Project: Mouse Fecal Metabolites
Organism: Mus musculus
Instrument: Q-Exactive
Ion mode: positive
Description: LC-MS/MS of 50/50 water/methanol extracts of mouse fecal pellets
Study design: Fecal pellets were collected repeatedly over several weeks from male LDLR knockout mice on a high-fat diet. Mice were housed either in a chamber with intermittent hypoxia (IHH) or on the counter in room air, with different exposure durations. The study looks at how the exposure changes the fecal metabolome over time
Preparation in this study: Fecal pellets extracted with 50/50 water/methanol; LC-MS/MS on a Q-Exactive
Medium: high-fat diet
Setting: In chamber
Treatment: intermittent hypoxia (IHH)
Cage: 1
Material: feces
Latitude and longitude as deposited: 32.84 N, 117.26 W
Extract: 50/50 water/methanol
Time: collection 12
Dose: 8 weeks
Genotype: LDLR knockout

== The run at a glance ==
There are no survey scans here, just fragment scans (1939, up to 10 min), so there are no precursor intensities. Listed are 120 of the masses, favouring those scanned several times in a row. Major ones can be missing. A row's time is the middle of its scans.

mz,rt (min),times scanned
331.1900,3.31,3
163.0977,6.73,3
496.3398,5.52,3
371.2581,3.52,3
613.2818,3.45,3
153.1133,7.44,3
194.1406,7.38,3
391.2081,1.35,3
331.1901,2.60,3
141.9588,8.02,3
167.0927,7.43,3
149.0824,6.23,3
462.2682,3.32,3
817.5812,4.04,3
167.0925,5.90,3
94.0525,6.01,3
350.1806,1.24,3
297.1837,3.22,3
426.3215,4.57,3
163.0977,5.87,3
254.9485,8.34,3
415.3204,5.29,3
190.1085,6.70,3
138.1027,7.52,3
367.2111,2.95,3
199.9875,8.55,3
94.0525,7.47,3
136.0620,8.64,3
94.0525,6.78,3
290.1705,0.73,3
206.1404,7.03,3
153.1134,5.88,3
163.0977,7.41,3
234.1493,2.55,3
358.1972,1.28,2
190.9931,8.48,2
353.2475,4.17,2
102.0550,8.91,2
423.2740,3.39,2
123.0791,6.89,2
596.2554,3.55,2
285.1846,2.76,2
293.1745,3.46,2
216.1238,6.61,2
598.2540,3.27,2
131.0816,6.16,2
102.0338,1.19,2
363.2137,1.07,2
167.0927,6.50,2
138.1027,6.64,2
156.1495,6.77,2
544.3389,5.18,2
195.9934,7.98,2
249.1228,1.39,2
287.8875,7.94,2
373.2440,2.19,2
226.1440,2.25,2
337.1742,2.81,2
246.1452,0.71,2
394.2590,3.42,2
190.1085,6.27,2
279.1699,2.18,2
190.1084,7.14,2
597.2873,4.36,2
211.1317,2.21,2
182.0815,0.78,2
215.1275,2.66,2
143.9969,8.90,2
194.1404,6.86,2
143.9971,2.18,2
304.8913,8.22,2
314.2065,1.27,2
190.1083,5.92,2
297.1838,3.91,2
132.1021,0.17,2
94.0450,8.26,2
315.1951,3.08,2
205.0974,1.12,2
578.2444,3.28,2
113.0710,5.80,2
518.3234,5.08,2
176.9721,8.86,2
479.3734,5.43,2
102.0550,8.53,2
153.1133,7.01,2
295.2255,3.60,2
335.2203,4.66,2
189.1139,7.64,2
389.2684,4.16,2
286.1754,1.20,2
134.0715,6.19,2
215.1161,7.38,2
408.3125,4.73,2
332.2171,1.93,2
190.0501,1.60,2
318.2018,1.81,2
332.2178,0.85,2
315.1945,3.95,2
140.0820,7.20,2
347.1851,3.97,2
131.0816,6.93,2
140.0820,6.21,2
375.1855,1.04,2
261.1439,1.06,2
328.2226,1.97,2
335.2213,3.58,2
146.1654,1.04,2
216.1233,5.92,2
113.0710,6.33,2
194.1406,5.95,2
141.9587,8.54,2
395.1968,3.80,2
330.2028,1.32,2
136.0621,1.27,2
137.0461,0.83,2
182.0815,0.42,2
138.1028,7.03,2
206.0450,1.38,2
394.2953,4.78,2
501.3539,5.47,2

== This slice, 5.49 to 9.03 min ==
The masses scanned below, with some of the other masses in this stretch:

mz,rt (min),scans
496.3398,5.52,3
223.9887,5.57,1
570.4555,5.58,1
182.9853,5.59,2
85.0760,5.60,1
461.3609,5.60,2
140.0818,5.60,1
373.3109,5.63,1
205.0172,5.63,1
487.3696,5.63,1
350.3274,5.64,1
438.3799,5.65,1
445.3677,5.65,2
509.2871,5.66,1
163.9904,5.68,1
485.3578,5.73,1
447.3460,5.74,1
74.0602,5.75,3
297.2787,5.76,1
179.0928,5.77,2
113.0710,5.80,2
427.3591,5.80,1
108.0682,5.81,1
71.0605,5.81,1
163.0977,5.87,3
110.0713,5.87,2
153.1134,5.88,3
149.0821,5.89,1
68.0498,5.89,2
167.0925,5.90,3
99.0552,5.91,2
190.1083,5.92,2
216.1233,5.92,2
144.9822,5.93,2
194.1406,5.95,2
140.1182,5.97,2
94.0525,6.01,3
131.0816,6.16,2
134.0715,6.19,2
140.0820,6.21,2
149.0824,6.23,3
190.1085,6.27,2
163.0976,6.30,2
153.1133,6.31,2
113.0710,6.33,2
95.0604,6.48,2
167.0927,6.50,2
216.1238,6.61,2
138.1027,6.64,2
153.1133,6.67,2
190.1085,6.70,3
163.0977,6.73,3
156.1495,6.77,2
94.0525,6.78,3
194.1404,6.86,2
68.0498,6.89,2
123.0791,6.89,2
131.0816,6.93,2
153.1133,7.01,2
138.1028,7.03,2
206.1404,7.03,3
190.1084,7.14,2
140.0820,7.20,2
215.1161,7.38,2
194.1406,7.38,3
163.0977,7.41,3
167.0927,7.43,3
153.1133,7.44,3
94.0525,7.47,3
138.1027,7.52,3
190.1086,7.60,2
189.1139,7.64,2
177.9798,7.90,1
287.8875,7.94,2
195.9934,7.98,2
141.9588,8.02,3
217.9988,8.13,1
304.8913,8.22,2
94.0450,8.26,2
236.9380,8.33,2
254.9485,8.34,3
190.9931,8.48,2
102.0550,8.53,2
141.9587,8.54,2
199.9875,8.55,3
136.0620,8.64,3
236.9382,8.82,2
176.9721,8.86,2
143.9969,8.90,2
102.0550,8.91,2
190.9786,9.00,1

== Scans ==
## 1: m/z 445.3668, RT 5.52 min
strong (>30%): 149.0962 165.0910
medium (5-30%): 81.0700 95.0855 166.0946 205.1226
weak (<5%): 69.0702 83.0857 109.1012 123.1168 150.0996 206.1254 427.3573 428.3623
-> C29H49O3+; most likely C29H48O3 as [M+H]+. No structure assigned. (p = 0.80).
Chance of each structure for C29H48O3 [M+H]+:
- Cc1c(C)c2c(c(C)c1O)CC(=O)C(C)(CCCC(C)CCCC(C)CCCC(C)C)O2 6%
- Cc1c(C)c2c(c(C)c1O)CCC(C)(CCCC(C)CCCC(C)CCCC(C)C=O)O2 (in silico) 3%
- Cc1c(C)c2c(c(C)c1O)CCC(C)(C(=O)CCC(C)CCCC(C)CCCC(C)C)O2 (in silico) 3%
- not listed 88%
Peak formulas, by exact mass:
- 205.1226 C13H17O2+
- 165.0910 C10H13O2+
- 149.0962 C10H13O+
- 109.1012 C8H13+
- 95.0855 C7H11+
- 81.0700 C6H9+

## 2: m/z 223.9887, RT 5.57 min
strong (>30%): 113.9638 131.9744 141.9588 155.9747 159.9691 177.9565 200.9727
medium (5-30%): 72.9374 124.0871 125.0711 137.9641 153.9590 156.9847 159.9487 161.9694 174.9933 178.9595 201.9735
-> Reads as inorganic or metal-containing ion. (p = 0.80)

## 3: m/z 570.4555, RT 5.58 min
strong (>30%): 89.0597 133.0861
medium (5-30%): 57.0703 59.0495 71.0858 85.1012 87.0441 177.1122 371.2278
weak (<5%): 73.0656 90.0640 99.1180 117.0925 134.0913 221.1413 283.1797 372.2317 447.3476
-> C29H64NO9+; most likely C29H60O9 as [M+NH4]+. No structure assigned. (p = 0.99).
Chance of each structure for C29H60O9 [M+NH4]+:
- CCCCCCCCCCCCCOCCOCCOCCOCCOCCOCCOCCOCCO 22%
- CCCCCCCCCCCC(C)OCCOCCOCCOCCOCCOCCOCCOCCO 15%
- not listed 63%
Peak formulas, by exact mass:
- 371.2278 C16H35O9+
- 177.1122 C8H17O4+
- 133.0861 C6H13O3+
- 89.0597 C4H9O2+
- 87.0441 C4H7O2+
- 85.1012 C6H13+
- 71.0858 C5H11+
- 59.0495 C3H7O+
- 57.0703 C4H9+

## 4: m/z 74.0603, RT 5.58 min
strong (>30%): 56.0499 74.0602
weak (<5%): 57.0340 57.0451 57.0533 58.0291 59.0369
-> C3H8NO+; most likely C3H7NO as [M+H]+. No structure assigned. (p = 0.96).
Chance of each structure for C3H7NO [M+H]+:
- Aminoacetone, CC(=O)CN 42%
- Acetone oxime, CC(C)=NO 6%
- N-Methylacetamide, CNC(C)=O 3%
- 3-Aminopropanal, NCCC=O 3%
- not listed 46%
Peak formulas, by exact mass:
- 74.0602 precursor
- 58.0291 C2H4NO+
- 57.0340 C3H5O+
- 56.0499 C3H6N+

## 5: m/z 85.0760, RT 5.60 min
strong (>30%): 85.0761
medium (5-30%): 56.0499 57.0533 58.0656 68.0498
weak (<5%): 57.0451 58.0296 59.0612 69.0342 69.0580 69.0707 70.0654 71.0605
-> C4H9N2+; most likely C4H8N2 as [M+H]+. No structure assigned. (p = 0.86).
Peak formulas, by exact mass:
- 85.0761 precursor
- 71.0605 C3H7N2+
- 68.0498 C4H6N+
- 59.0612 C2H7N2+
- 58.0656 C3H8N+
- 57.0451 C2H5N2+
- 56.0499 C3H6N+

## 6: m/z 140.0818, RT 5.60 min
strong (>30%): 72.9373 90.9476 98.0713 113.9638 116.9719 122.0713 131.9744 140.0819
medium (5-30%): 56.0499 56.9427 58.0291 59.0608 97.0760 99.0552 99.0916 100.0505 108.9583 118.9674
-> C6H10N3O+; most likely C6H9N3O as [M+H]+. No structure assigned. Some main peaks are unassigned, so the spectrum may be mixed.

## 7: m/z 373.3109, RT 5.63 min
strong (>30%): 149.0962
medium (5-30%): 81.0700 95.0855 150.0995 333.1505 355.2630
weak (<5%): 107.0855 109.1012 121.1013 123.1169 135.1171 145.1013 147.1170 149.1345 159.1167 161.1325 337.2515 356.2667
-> Tentative composition C25H41O2+. Another ion of the same compound would help confirm this. (p = 0.68).
Peak formulas, by exact mass:
- 149.0962 C10H13O+
- 109.1012 C8H13+
- 95.0855 C7H11+
- 81.0700 C6H9+

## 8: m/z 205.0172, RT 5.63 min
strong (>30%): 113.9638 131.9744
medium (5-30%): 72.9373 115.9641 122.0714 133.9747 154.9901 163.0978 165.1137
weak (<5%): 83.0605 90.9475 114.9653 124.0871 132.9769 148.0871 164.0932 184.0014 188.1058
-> Likely iron adduct ion: FeC7H9N4+. (p = 0.77)

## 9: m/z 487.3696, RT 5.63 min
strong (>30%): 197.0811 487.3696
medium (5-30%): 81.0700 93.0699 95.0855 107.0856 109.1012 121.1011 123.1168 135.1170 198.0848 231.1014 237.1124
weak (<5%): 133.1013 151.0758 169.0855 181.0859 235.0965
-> Small ions: 135.1170 C10H15+, 123.1168 C9H15+, 121.1011 C9H13+, 109.1012 C8H13+, 107.0856 C8H11+, 95.0855 C7H11+, 93.0699 C7H9+, 81.0700 C6H9+. Formula: undetermined. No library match.

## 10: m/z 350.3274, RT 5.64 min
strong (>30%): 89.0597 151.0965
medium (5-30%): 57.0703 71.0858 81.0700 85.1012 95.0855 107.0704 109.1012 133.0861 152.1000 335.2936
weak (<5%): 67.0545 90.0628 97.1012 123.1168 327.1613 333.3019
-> Tentatively 2-[2-(2-tridecoxyethoxy)ethoxy]ethanol, CCCCCCCCCCCCCOCCOCCOCCO or a related isomer (C19H40O4, [M+NH4]+). (p = 0.56).
Peak formulas, by exact mass:
- 151.0965 C6H15O4+
- 109.1012 C8H13+
- 107.0704 C4H11O3+
- 95.0855 C7H11+
- 85.1012 C6H13+
- 81.0700 C6H9+
- 71.0858 C5H11+
- 67.0545 C5H7+
- 57.0703 C4H9+

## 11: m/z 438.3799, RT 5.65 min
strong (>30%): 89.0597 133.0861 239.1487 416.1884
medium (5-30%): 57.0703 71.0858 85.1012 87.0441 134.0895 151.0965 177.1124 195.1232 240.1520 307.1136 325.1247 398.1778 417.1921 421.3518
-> C23H52NO6+; most likely C23H48O6 as [M+NH4]+. No structure assigned. (p = 0.85).
Chance of each structure for C23H48O6 [M+NH4]+:
- 2-[2-[2-[2-(2-tridecoxyethoxy)ethoxy]ethoxy]ethoxy]ethanol, CCCCCCCCCCCCCOCCOCCOCCOCCOCCO 13%
- CCCCCCCCCCCC(C)OCCOCCOCCOCCOCCO (in silico) 8%
- CCCCCCCC(CCCCC)OCCOCCOCCOCCOCCO 3%
- not listed 76%
Peak formulas, by exact mass:
- 421.3518 C23H49O6+
- 239.1487 C10H23O6+
- 195.1232 C8H19O5+
- 151.0965 C6H15O4+
- 87.0441 C4H7O2+
- 85.1012 C6H13+
- 71.0858 C5H11+
- 57.0703 C4H9+

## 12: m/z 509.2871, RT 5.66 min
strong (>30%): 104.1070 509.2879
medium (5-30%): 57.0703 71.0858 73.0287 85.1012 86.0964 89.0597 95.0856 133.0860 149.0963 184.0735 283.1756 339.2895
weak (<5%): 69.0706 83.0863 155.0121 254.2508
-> Small ions: 104.1070 C5H14NO+, 95.0856 C7H11+, 89.0597 C4H9O2+, 86.0964 C5H12N+, 85.1012 C6H13+, 83.0863 C6H11+, 73.0287 C3H5O2+, 71.0858 C5H11+, 69.0706 C5H9+, 57.0703 C4H9+. Formula: undetermined. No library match.

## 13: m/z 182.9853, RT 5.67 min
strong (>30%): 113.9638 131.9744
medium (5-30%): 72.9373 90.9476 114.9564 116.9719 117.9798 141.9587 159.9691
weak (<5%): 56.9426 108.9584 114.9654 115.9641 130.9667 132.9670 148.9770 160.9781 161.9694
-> Reads as inorganic or metal-containing ion. (p = 0.80)

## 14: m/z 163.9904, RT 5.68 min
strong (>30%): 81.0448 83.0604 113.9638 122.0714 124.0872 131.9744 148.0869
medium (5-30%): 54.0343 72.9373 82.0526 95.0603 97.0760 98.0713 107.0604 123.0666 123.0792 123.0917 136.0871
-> Likely iron adduct ion: FeC5H6N3+. A better scan would help confirm this. (p = 0.81)

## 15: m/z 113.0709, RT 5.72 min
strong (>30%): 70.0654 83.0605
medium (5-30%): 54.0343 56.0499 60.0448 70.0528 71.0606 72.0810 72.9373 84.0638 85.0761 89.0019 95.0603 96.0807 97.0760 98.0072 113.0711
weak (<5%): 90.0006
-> C5H9N2O+; most likely C5H8N2O as [M+H]+. No structure assigned. (p = 0.78).
Peak formulas, by exact mass:
- 113.0711 precursor
- 95.0603 C5H7N2+
- 85.0761 C4H9N2+
- 83.0605 C4H7N2+
- 71.0606 C3H7N2+
- 70.0654 C4H8N+
- 60.0448 C2H6NO+
- 56.0499 C3H6N+
- 54.0343 C3H4N+

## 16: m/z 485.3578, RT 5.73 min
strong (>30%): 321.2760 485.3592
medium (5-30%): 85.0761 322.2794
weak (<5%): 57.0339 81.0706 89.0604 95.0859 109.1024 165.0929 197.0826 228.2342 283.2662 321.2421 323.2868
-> Tentative composition C29H50NaO4+. Another ion of the same compound would help confirm this. (p = 0.66).
Peak formulas, by exact mass:
- 485.3592 precursor
- 321.2760 C19H38NaO2+
- 57.0339 C3H5O+

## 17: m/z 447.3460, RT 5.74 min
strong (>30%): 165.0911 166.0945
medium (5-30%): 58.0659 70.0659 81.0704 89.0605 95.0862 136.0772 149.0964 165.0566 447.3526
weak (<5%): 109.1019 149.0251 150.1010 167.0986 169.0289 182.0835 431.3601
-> Small ions: 95.0862 C7H11+, 89.0605 C4H9O2+, 81.0704 C6H9+, 70.0659 C4H8N+, 58.0659 C3H8N+. Formula: undetermined. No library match.

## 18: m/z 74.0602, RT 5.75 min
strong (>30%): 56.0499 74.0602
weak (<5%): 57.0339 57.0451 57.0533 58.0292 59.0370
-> C3H8NO+; most likely C3H7NO as [M+H]+. No structure assigned. (p = 0.96).
Chance of each structure for C3H7NO [M+H]+:
- Aminoacetone, CC(=O)CN 42%
- Acetone oxime, CC(C)=NO 6%
- N-Methylacetamide, CNC(C)=O 3%
- 3-Aminopropanal, NCCC=O 3%
- not listed 46%
Peak formulas, by exact mass:
- 74.0602 precursor
- 58.0292 C2H4NO+
- 57.0339 C3H5O+
- 56.0499 C3H6N+

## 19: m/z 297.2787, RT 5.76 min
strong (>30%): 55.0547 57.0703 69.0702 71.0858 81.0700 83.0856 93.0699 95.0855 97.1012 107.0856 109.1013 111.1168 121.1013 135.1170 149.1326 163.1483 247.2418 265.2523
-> A weak lead: FA 18:1 methyl ester, C19H36O2, [M+H]+. (p = 0.65).
Peak formulas, by exact mass:
- 265.2523 C18H33O+
- 247.2418 C18H31+
- 163.1483 C12H19+
- 149.1326 C11H17+
- 135.1170 C10H15+
- 121.1013 C9H13+
- 111.1168 C8H15+
- 109.1013 C8H13+
- 107.0856 C8H11+
- 97.1012 C7H13+
- 95.0855 C7H11+
- 93.0699 C7H9+
- 83.0856 C6H11+
- 81.0700 C6H9+
- 71.0858 C5H11+
- 69.0702 C5H9+
- 57.0703 C4H9+
- 55.0547 C4H7+

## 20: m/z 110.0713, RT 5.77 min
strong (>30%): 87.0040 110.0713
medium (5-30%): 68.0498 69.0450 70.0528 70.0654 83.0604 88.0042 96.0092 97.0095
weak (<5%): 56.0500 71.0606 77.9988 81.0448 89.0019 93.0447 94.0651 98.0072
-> The ion is C5H8N3+. A better scan would help confirm this.

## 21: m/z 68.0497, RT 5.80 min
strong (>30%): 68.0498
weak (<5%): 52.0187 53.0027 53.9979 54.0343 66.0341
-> C4H6N+; most likely C4H5N as [M+H]+. No structure assigned.

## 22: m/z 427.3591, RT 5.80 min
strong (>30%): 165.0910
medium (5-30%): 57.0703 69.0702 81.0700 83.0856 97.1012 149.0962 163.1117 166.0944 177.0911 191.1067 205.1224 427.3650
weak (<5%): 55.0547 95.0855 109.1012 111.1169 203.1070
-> C29H47O2+; most likely C29H46O2 as [M+H]+. No structure assigned. (p = 0.84).
Chance of each structure for C29H46O2 [M+H]+:
- CC(C)=CCCC(C)=CCCC(C)CCCC1(C)CCc2c(C)c(O)c(C)c(C)c2O1 49%
- not listed 51%
Peak formulas, by exact mass:
- 205.1224 C13H17O2+
- 203.1070 C13H15O2+
- 191.1067 C12H15O2+
- 177.0911 C11H13O2+
- 165.0910 C10H13O2+
- 163.1117 C11H15O+
- 149.0962 C10H13O+
- 97.1012 C7H13+
- 95.0855 C7H11+
- 83.0856 C6H11+
- 81.0700 C6H9+
- 69.0702 C5H9+
- 57.0703 C4H9+

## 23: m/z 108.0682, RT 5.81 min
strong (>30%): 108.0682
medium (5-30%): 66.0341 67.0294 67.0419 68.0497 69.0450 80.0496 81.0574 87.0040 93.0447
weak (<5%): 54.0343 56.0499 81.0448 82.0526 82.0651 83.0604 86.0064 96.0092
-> Neutral losses: HCN to 81.0574. Small ions: 81.0448 C4H5N2+, 80.0496 C5H6N+, 69.0450 C3H5N2+, 68.0497 C4H6N+, 67.0294 C3H3N2+, 66.0341 C4H4N+, 56.0499 C3H6N+, 54.0343 C3H4N+. Formula: undetermined. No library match.

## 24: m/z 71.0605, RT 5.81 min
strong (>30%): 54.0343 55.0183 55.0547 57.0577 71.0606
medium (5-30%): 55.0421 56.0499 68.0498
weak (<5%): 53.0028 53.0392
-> C3H7N2+; most likely C3H6N2 as [M+H]+. No structure assigned.

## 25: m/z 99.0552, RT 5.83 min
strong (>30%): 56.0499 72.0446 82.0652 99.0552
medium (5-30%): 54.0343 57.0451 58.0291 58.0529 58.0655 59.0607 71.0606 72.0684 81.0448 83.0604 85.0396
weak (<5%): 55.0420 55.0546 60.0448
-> C4H7N2O+; most likely C4H6N2O as [M+H]+. No structure assigned. (p = 0.90).
Peak formulas, by exact mass:
- 99.0552 precursor
- 85.0396 C3H5N2O+
- 81.0448 C4H5N2+
- 72.0446 C3H6NO+
- 71.0606 C3H7N2+
- 60.0448 C2H6NO+
- 58.0291 C2H4NO+
- 57.0451 C2H5N2+
- 56.0499 C3H6N+
- 54.0343 C3H4N+

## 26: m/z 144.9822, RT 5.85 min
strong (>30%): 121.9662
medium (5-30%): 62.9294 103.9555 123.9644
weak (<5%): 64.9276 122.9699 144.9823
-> Reads as inorganic or metal-containing ion. (p = 0.80)

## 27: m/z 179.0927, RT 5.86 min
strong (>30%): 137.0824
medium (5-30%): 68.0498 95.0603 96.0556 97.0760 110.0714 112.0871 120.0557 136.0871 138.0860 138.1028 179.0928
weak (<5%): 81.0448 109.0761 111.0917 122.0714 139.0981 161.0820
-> C8H11N4O+; most likely C8H10N4O as [M+H]+. No structure assigned. (p = 0.85).
Peak formulas, by exact mass:
- 179.0928 precursor
- 137.0824 C6H9N4+
- 136.0871 C7H10N3+
- 120.0557 C6H6N3+
- 112.0871 C5H10N3+
- 110.0714 C5H8N3+
- 97.0760 C5H9N2+
- 96.0556 C4H6N3+
- 95.0603 C5H7N2+
- 68.0498 C4H6N+

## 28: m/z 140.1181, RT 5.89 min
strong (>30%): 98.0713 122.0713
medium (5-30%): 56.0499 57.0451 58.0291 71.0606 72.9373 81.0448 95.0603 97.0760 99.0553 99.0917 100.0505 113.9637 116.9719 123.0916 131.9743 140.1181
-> C7H14N3+; most likely C7H13N3 as [M+H]+. No structure assigned.

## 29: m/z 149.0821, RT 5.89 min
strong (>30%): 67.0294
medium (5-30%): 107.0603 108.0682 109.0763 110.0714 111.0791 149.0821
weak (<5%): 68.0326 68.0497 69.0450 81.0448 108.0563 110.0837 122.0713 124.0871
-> C7H9N4+; most likely C7H8N4 as [M+H]+. No structure assigned. (p = 0.80).
Chance of each structure for C7H8N4 [M+H]+:
- (2,6-dimethylpyrimidin-4-yl)cyanamide, Cc1cc(NC#N)nc(C)n1 22%
- (4,6-Dimethylpyrimidin-2-yl)cyanamide, Cc1cc(C)nc(NC#N)n1 14%
- 5,7-dimethyl-[1,2,4]triazolo[1,5-a]pyrimidine, Cc1cc(C)n2ncnc2n1 10%
- not listed 54%
Peak formulas, by exact mass:
- 149.0821 precursor
- 122.0713 C6H8N3+
- 110.0714 C5H8N3+
- 109.0763 C6H9N2+
- 107.0603 C6H7N2+
- 68.0497 C4H6N+
- 67.0294 C3H3N2+

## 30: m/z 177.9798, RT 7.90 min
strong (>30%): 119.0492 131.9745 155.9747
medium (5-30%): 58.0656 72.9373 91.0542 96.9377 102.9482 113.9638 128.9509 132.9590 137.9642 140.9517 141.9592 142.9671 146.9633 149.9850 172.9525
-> Reads as inorganic or metal-containing ion. (p = 0.80)

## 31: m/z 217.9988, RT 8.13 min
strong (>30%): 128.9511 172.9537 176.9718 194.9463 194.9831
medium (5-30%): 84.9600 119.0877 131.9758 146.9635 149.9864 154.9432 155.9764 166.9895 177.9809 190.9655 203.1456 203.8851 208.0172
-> Reads as inorganic or metal-containing ion. (p = 0.80)

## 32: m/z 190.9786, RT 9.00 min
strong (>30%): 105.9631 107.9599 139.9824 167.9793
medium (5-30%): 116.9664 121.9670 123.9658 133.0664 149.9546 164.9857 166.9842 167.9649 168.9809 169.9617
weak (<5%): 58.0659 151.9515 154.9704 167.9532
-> Reads as inorganic or metal-containing ion. (p = 0.80)

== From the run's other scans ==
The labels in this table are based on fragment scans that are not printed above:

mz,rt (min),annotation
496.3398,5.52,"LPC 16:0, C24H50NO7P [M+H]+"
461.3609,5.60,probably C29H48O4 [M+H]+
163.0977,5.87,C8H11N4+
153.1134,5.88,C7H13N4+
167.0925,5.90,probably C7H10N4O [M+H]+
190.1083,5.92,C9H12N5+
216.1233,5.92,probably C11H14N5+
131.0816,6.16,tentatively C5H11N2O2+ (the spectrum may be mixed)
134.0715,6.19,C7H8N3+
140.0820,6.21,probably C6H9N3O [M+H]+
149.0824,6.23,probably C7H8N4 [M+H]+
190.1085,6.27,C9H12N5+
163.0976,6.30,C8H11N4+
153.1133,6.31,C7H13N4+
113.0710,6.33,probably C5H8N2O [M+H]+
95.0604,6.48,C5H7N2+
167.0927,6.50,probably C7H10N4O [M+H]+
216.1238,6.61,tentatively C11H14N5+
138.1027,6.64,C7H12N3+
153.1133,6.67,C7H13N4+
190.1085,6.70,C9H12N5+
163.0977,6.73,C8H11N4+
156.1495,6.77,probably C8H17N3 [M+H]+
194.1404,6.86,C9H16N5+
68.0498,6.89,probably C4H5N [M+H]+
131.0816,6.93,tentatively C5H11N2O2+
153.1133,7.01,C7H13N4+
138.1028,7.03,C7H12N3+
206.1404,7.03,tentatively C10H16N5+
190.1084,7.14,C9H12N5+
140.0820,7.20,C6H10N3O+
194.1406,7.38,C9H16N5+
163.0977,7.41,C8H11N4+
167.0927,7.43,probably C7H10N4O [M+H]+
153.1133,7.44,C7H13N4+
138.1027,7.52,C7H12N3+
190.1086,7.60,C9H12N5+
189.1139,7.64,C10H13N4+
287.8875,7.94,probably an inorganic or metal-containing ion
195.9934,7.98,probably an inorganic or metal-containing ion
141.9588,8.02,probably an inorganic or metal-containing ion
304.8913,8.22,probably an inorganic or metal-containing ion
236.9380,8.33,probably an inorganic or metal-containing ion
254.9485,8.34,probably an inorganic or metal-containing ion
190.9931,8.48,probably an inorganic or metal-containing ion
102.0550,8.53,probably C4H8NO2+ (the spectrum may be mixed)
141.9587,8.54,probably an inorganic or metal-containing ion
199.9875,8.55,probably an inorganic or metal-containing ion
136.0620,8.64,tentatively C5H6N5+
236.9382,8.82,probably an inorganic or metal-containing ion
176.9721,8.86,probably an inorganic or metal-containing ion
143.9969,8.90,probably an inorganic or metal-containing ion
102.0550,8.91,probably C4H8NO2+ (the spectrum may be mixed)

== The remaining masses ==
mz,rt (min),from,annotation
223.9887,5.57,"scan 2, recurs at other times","probably an inorganic or metal-containing ion (perhaps background, or a peak's tail)"
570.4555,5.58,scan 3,"probably C29H60O9 [M+NH4]+, in a PEG-type series, so probably a contaminant"
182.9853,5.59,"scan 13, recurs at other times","probably an inorganic or metal-containing ion (perhaps background, or a peak's tail)"
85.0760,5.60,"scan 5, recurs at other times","probably C4H8N2 [M+H]+ (perhaps background, or a peak's tail)"
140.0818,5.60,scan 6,probably C6H9N3O [M+H]+ (the spectrum may be mixed)
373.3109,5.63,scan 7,tentatively C25H41O2+
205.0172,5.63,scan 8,probably an iron adduct ion
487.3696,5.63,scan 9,not assigned
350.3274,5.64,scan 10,"tentatively 2-[2-(2-tridecoxyethoxy)ethoxy]ethanol or an isomer, C19H40O4 [M+NH4]+, usually a lab contaminant"
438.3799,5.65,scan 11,"probably C23H48O6 [M+NH4]+, in a PEG-type series, so probably a contaminant"
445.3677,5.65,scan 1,probably C29H48O3 [M+H]+
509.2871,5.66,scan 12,not assigned
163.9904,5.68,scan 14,probably an iron adduct ion
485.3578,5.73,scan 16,tentatively C29H50NaO4+
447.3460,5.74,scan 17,not assigned
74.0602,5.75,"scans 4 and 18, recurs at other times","probably C3H7NO [M+H]+ (perhaps background, or a peak's tail)"
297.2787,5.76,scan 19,"tentatively FA 18:1 methyl ester, C19H36O2 [M+H]+"
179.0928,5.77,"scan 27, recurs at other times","probably C8H10N4O [M+H]+ (perhaps background, or a peak's tail)"
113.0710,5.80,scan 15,probably C5H8N2O [M+H]+
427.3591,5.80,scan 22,probably C29H46O2 [M+H]+
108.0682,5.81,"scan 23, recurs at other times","not assigned (perhaps background, or a peak's tail)"
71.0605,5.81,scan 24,probably C3H6N2 [M+H]+
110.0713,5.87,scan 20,probably C5H8N3+
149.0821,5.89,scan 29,probably C7H8N4 [M+H]+
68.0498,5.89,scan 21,probably C4H5N [M+H]+
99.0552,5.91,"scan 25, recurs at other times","probably C4H6N2O [M+H]+ (perhaps background, or a peak's tail)"
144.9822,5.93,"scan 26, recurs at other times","probably an inorganic or metal-containing ion (perhaps background, or a peak's tail)"
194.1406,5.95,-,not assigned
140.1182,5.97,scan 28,probably C7H13N3 [M+H]+
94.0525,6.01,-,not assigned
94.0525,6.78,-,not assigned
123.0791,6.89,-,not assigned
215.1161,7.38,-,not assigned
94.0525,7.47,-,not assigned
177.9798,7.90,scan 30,probably an inorganic or metal-containing ion
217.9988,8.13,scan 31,probably an inorganic or metal-containing ion
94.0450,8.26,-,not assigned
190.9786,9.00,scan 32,probably an inorganic or metal-containing ion